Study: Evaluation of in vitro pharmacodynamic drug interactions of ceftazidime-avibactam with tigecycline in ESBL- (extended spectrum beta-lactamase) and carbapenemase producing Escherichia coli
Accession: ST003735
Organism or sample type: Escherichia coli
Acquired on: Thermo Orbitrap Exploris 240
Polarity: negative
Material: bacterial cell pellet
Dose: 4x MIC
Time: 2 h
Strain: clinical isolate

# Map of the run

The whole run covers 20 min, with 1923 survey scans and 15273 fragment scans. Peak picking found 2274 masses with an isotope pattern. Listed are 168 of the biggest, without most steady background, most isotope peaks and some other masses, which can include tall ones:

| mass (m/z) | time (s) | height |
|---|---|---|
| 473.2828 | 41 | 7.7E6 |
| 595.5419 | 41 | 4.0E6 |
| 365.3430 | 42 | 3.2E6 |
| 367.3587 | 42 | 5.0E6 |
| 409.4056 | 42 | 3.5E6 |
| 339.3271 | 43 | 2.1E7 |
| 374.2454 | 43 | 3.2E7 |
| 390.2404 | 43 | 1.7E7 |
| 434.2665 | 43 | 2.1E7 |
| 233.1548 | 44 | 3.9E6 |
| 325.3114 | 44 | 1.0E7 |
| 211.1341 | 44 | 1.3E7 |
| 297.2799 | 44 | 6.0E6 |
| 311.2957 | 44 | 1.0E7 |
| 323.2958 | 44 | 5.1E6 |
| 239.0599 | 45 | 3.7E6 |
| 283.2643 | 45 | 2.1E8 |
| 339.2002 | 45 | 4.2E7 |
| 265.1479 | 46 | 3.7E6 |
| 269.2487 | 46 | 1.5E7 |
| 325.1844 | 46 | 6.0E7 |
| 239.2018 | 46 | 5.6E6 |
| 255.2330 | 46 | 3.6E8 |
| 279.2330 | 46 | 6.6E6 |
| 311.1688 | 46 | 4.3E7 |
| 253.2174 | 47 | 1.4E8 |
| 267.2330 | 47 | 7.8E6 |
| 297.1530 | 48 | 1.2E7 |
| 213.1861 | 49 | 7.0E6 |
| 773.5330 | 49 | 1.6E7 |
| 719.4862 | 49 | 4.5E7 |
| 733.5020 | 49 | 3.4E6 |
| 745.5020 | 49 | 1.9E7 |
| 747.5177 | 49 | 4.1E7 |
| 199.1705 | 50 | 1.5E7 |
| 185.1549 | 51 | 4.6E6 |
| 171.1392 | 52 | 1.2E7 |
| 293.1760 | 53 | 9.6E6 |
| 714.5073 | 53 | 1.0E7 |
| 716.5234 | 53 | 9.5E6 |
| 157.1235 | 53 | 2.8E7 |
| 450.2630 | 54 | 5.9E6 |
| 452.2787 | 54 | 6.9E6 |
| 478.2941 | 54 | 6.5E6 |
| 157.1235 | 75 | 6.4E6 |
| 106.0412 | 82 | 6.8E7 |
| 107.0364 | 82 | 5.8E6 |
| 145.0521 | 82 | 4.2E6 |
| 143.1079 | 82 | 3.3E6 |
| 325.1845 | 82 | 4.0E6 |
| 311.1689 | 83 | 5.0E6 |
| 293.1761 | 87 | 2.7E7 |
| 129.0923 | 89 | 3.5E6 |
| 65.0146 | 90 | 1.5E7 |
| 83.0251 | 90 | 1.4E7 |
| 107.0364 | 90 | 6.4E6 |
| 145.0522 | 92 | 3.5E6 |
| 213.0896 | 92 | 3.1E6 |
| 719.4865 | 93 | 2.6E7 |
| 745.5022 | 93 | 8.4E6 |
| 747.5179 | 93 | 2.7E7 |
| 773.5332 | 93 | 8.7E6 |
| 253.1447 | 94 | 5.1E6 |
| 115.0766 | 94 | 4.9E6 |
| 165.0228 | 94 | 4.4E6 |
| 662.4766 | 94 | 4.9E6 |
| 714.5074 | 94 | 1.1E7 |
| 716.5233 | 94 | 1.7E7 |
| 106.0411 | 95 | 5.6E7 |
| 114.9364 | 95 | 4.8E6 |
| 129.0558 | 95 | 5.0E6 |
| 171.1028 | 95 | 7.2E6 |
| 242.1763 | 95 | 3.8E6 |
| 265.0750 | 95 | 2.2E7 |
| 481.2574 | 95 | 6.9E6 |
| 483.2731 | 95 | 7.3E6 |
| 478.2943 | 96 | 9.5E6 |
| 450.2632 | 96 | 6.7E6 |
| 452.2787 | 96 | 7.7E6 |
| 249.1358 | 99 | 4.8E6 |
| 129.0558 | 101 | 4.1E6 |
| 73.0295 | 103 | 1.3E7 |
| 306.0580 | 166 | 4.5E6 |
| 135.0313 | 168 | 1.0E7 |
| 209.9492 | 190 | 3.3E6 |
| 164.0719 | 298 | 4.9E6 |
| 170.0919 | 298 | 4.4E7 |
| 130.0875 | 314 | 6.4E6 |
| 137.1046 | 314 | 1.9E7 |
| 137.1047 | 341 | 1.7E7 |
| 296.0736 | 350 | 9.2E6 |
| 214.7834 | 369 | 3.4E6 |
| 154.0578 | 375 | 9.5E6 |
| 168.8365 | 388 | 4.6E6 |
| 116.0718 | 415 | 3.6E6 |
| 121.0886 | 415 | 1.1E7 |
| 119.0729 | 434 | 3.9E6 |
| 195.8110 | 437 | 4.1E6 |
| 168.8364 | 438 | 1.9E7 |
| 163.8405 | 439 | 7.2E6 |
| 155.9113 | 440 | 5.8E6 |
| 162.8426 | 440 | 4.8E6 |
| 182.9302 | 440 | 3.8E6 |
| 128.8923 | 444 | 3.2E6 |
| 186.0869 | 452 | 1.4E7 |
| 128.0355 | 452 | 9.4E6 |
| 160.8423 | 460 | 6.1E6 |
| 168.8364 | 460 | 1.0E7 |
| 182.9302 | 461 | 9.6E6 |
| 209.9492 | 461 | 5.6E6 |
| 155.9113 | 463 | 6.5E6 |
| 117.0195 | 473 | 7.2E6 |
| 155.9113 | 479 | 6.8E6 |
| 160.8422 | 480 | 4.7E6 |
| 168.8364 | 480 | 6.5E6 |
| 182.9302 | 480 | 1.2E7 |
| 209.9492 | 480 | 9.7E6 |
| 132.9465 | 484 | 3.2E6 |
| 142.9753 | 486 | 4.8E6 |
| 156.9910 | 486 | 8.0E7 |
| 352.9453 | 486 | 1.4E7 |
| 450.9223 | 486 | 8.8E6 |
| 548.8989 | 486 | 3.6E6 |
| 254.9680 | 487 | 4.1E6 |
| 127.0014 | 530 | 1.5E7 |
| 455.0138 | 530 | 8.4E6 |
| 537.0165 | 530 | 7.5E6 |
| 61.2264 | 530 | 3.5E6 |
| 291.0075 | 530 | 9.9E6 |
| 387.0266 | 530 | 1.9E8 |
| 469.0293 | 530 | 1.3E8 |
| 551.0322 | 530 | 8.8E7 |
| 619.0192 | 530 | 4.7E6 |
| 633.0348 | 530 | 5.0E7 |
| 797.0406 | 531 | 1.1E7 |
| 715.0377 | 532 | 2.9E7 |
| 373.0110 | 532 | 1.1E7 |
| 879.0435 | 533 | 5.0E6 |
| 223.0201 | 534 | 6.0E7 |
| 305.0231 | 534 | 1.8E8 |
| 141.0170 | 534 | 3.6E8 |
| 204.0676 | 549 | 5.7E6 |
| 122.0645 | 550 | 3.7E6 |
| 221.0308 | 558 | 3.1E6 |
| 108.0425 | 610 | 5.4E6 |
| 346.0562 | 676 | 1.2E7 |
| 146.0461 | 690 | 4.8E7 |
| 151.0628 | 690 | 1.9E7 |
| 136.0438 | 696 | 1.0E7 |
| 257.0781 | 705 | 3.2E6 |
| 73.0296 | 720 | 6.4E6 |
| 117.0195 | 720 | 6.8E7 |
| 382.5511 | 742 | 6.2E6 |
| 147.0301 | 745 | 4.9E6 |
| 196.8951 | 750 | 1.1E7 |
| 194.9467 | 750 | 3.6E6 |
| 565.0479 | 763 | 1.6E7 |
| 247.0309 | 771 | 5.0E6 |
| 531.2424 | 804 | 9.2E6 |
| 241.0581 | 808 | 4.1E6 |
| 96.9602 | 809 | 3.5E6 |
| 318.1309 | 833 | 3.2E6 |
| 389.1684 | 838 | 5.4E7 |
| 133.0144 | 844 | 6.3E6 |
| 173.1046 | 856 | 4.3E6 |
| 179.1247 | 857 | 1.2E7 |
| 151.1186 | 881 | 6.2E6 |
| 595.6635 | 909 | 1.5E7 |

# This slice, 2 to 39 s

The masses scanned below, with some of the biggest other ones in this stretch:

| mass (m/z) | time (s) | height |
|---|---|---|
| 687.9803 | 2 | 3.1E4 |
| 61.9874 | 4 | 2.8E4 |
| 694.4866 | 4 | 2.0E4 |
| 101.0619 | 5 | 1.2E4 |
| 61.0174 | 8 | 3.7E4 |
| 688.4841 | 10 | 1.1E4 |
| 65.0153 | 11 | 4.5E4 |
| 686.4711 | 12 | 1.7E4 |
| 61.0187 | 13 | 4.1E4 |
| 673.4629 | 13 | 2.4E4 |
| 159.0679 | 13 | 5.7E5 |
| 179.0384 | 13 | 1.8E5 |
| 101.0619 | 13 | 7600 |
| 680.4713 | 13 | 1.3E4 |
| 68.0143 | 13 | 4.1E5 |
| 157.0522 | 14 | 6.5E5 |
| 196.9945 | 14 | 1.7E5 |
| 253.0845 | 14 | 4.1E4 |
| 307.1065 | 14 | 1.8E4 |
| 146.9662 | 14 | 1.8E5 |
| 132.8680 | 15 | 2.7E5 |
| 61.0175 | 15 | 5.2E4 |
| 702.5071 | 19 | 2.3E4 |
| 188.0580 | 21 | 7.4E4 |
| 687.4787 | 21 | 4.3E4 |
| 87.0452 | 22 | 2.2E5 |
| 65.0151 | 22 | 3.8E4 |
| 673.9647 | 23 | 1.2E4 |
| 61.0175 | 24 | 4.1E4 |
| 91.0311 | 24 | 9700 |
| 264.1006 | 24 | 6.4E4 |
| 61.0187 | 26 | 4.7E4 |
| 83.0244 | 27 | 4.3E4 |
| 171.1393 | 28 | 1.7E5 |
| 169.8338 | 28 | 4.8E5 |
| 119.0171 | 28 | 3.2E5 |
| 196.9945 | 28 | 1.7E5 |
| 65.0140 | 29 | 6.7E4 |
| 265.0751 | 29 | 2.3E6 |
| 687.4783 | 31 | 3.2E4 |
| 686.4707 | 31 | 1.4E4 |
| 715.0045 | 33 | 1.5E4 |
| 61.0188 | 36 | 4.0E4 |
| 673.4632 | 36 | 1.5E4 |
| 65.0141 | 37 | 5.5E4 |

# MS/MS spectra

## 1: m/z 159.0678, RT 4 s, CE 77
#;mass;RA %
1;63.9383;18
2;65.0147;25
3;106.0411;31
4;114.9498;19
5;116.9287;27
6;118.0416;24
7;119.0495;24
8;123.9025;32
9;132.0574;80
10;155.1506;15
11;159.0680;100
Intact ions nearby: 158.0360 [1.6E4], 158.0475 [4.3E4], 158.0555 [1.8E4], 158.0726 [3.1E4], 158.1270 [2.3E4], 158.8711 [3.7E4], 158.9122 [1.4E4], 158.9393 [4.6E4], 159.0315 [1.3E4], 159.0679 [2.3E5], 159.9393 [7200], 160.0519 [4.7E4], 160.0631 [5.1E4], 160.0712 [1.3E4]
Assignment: Ion C8H7N4-, likely [M-H]- of C8H8N4; structure open.
Assigned peaks:
65.0147 = C3HN2- loss of C5H6N2
106.0411 = C5H4N3- loss of C3H3N
118.0416 = C6H4N3- loss of C2H3N
119.0495 = C6H5N3-•
132.0574 = C7H6N3- loss of HCN
159.0680 = C8H7N4- (precursor)

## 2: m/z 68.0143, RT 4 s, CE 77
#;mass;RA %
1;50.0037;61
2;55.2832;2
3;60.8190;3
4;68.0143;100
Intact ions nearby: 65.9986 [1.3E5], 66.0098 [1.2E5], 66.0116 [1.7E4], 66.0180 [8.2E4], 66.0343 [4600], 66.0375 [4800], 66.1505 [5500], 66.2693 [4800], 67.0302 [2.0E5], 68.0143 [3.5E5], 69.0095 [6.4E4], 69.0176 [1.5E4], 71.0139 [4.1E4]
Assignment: Ion C3H2NO-, likely [M-H]- of C3H3NO; structure open. A better scan would help confirm this.
Assigned peaks:
50.0037 = C3N- loss of H2O
68.0143 = C3H2NO- (precursor)

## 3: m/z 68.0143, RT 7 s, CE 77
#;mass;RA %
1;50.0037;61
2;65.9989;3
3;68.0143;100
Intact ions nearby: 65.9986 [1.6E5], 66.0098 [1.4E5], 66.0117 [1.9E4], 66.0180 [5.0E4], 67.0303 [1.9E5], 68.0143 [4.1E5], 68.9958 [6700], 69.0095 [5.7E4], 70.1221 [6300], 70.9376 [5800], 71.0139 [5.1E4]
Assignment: Ion C3H2NO-, likely [M-H]- of C3H3NO; structure open. A better scan would help confirm this.
Ranked candidates for C3H3NO [M-H]-:
12% 2-aminocycloprop-2-en-1-one, Nc1cc1=O
5% Propiolamide, C#CC(N)=O
3% 2-hydroxyprop-2-enenitrile, C=C(O)C#N
80% other
Assigned peaks:
50.0037 = C3N- loss of H2O
68.0143 = C3H2NO- (precursor)

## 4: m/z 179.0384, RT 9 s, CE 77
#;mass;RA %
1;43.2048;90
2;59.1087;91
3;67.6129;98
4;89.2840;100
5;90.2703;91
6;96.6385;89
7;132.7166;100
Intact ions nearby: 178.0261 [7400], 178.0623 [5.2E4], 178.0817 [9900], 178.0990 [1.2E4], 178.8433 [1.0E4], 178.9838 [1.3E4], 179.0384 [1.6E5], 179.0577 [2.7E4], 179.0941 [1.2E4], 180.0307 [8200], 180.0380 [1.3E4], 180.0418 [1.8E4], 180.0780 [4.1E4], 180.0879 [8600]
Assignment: Tentative composition C6H11O4S-. A better scan would help confirm this. Some main peaks are unassigned, so the spectrum may be mixed.

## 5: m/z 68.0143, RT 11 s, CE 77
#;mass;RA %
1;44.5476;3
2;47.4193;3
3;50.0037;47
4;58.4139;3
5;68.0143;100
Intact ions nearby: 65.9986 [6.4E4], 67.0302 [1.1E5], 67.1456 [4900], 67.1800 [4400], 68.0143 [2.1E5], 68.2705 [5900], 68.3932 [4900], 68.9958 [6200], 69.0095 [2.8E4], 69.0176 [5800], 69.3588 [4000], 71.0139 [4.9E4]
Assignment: Ion C3H2NO-, likely [M-H]- of C3H3NO; structure open. A better scan would help confirm this.
Assigned peaks:
50.0037 = C3N- loss of H2O
68.0143 = C3H2NO- (precursor)

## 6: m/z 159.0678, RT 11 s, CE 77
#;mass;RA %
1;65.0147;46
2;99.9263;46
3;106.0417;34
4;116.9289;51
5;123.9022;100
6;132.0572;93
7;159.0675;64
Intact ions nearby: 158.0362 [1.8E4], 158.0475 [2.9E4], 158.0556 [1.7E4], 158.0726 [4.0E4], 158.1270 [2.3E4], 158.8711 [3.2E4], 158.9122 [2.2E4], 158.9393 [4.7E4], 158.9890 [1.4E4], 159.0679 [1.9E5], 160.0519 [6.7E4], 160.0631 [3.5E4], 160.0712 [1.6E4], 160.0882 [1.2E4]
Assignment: Composition C8H7N4-; not identified further. A better scan would help confirm this.

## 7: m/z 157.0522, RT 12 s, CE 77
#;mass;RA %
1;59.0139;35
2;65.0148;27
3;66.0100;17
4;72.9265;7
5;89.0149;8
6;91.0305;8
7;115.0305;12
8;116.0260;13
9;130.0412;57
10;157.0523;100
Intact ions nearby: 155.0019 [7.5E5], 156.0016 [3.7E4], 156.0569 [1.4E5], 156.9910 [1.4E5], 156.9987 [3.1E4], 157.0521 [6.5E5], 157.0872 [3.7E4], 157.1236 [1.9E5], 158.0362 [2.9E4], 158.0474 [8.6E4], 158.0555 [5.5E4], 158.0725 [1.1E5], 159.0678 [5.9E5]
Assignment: Ion C8H5N4-, likely [M-H]- of C8H6N4; structure open.
Assigned peaks:
65.0148 = C3HN2- loss of C5H4N2
91.0305 = C5H3N2- loss of C3H2N2
130.0412 = C7H4N3- loss of HCN
157.0523 = C8H5N4- (precursor)

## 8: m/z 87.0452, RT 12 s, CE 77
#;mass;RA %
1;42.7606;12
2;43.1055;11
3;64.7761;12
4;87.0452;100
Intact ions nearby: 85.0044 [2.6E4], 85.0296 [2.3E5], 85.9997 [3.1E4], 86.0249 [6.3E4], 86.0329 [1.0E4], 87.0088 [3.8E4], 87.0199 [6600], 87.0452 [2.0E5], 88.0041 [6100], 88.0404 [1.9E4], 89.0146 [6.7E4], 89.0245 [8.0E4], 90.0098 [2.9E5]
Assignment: Tentative composition C4H7O2-. A better scan would help confirm this.

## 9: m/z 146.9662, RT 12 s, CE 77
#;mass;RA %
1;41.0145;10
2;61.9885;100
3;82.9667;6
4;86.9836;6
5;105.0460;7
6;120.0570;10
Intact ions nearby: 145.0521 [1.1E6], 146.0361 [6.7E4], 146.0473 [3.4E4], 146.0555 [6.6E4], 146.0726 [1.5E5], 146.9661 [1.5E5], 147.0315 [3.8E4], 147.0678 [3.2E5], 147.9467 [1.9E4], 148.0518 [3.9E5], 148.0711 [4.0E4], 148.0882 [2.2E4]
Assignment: Unknown. The spectrum may be mixed.

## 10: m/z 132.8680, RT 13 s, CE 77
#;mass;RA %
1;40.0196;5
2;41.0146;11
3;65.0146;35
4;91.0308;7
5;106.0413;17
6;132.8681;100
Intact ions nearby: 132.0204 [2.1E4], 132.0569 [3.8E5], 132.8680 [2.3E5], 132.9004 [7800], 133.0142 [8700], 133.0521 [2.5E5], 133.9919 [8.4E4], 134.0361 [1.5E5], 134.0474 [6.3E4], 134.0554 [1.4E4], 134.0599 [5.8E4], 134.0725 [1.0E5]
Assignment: Unassigned. The spectrum may be mixed.

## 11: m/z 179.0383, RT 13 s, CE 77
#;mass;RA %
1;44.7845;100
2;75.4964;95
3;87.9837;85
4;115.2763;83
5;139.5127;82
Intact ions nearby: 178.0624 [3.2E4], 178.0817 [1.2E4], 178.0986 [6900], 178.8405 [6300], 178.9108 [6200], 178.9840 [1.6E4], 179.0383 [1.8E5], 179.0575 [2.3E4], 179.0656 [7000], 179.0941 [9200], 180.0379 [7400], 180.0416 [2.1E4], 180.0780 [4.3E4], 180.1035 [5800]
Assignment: Tentative composition C6H11O4S-. A better scan would help confirm this. Some main peaks are unassigned, so the spectrum may be mixed.

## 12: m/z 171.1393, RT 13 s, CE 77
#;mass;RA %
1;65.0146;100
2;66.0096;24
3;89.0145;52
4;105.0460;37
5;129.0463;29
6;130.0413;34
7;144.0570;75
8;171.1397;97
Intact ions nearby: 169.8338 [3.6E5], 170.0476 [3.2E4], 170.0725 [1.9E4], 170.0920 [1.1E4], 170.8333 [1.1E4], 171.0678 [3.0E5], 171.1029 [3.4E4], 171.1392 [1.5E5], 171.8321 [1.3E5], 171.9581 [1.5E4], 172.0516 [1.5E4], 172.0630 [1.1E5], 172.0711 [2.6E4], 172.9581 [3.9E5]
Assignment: Ion C10H19O2-, likely [M-H]- of C10H20O2; structure open. Some main peaks are unassigned, so the spectrum may be mixed. The spectrum may be mixed.

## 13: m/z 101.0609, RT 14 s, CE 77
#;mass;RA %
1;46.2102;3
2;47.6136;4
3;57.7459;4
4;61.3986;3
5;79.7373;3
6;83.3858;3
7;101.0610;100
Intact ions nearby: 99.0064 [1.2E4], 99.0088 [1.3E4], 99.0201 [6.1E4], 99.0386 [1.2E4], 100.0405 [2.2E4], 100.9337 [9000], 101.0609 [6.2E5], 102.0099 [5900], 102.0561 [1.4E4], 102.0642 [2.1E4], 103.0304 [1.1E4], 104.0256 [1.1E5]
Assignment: Tentative composition C5H9O2-. A better scan would help confirm this.

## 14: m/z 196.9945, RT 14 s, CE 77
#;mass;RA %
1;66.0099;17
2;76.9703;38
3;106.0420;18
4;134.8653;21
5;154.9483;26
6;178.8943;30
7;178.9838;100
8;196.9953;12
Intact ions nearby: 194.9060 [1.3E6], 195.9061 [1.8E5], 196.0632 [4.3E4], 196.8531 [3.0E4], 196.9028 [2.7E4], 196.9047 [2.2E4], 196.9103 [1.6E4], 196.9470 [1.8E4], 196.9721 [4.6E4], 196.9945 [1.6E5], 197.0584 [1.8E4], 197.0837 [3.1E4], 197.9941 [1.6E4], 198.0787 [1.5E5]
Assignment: Reads as inorganic or metal-containing ion. The spectrum may be mixed.

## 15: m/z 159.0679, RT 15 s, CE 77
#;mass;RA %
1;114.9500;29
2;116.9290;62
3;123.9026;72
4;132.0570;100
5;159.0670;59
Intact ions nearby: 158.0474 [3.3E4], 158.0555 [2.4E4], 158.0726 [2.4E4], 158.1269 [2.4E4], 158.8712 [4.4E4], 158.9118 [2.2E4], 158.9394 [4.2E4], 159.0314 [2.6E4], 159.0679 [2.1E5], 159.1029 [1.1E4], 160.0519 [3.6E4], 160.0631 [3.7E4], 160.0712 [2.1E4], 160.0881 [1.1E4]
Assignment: Tentative composition C8H7N4-. Some main peaks are unassigned, so the spectrum may be mixed.

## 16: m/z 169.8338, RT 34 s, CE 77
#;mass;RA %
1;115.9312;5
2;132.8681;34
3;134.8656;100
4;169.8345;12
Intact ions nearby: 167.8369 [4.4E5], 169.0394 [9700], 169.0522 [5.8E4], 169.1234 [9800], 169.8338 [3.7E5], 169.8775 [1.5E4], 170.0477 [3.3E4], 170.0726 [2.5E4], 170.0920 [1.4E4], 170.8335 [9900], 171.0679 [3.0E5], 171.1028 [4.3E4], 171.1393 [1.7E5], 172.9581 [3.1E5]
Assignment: Reads as inorganic or metal-containing ion. A better scan would help confirm this.

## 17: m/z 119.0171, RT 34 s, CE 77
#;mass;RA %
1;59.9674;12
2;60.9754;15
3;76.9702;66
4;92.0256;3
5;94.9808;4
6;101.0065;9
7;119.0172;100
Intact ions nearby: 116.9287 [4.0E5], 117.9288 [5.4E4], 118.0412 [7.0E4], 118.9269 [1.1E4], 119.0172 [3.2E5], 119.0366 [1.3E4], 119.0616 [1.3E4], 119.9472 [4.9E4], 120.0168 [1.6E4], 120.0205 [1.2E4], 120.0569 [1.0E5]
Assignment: Tentative composition C4H7O2S-. Class: Sulfonyls.
Assigned peaks:
60.9754 = CHOS- loss of C3H6O
76.9702 = CHO2S- loss of C3H6
101.0065 = C4H5OS- loss of H2O
119.0172 = C4H7O2S- (precursor)

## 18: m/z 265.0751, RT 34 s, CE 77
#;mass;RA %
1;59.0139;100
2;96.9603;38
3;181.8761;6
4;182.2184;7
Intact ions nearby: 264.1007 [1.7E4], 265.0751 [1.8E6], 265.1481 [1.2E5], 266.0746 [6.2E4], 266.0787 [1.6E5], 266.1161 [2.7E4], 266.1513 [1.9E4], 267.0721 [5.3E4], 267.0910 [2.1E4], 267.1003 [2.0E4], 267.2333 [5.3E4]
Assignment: Tentative composition C10H17O6S-.
Assigned peaks:
59.0139 = C2H3O2-
96.9603 = HO4S- loss of C10H16O2

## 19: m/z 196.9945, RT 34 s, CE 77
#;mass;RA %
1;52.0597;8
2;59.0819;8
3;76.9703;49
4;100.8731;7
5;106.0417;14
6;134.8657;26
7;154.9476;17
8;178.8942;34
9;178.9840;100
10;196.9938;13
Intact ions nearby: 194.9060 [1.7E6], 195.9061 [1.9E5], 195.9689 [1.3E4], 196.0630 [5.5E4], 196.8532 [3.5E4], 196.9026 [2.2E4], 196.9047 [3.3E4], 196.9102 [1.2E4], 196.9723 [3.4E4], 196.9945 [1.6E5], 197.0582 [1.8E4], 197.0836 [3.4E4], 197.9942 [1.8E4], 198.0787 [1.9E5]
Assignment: Reads as inorganic or metal-containing ion. The spectrum may be mixed.

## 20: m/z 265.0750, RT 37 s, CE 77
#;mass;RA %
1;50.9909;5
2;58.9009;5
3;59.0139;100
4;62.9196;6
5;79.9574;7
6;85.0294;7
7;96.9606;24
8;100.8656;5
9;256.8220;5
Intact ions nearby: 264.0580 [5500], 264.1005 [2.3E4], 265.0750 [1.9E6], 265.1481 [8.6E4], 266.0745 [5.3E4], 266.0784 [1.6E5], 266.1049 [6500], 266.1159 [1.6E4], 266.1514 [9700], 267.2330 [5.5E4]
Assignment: Tentative composition C10H17O6S-. A better scan would help confirm this.
Assigned peaks:
50.9909 = H3OS-
59.0139 = C2H3O2-
85.0294 = C4H5O2- loss of C6H12O4S
96.9606 = HO4S- loss of C10H16O2

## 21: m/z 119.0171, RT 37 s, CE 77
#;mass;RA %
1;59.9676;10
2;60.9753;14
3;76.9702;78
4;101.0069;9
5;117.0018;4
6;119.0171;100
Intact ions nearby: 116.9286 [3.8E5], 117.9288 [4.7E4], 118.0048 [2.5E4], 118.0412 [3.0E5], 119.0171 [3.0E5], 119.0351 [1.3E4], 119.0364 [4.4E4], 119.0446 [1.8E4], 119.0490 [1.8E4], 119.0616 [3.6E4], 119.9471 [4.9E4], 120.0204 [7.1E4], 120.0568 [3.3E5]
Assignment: Precursor loses H2O to 101.0069, C3H6 to 76.9702.

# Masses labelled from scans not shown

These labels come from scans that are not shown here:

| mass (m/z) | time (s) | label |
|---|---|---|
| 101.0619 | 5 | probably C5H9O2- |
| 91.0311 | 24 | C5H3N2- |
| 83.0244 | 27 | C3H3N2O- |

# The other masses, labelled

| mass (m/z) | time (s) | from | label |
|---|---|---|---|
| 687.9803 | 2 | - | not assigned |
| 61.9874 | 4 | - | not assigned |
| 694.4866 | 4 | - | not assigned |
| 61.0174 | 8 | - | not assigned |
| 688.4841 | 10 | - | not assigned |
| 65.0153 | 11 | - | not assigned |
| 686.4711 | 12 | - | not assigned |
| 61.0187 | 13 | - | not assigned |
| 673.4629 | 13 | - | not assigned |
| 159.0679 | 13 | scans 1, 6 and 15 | probably C8H8N4 [M-H]- |
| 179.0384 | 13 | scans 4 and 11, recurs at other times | tentatively C6H11O4S- (the spectrum may be mixed) (perhaps background, or a peak's tail) |
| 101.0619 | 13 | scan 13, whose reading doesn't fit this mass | not assigned |
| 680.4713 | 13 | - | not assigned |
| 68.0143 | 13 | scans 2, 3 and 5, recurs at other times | probably C3H3NO [M-H]- (perhaps background, or a peak's tail) |
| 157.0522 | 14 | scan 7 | probably C8H6N4 [M-H]- |
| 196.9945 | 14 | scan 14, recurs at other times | probably an inorganic or metal-containing ion (perhaps background, or a peak's tail) |
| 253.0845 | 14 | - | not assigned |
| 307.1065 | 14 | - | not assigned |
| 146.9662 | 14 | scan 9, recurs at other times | not assigned (perhaps background, or a peak's tail) |
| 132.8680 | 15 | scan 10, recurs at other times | not assigned (perhaps background, or a peak's tail) |
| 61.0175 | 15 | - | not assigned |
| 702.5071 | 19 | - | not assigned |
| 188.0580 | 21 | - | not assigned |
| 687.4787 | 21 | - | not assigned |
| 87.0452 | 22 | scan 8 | tentatively C4H7O2- |
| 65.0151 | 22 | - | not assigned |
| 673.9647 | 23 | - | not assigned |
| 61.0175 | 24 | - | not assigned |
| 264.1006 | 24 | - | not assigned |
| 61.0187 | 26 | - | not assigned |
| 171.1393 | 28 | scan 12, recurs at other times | probably C10H20O2 [M-H]- (the spectrum may be mixed) (perhaps background, or a peak's tail) |
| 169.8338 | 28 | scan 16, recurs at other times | probably an inorganic or metal-containing ion (perhaps background, or a peak's tail) |
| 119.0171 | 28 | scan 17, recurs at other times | tentatively C4H7O2S- (perhaps background, or a peak's tail) |
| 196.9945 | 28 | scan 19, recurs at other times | probably an inorganic or metal-containing ion (perhaps background, or a peak's tail) |
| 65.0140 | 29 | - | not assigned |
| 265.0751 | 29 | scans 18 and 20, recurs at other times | tentatively C10H17O6S- (perhaps background, or a peak's tail) |
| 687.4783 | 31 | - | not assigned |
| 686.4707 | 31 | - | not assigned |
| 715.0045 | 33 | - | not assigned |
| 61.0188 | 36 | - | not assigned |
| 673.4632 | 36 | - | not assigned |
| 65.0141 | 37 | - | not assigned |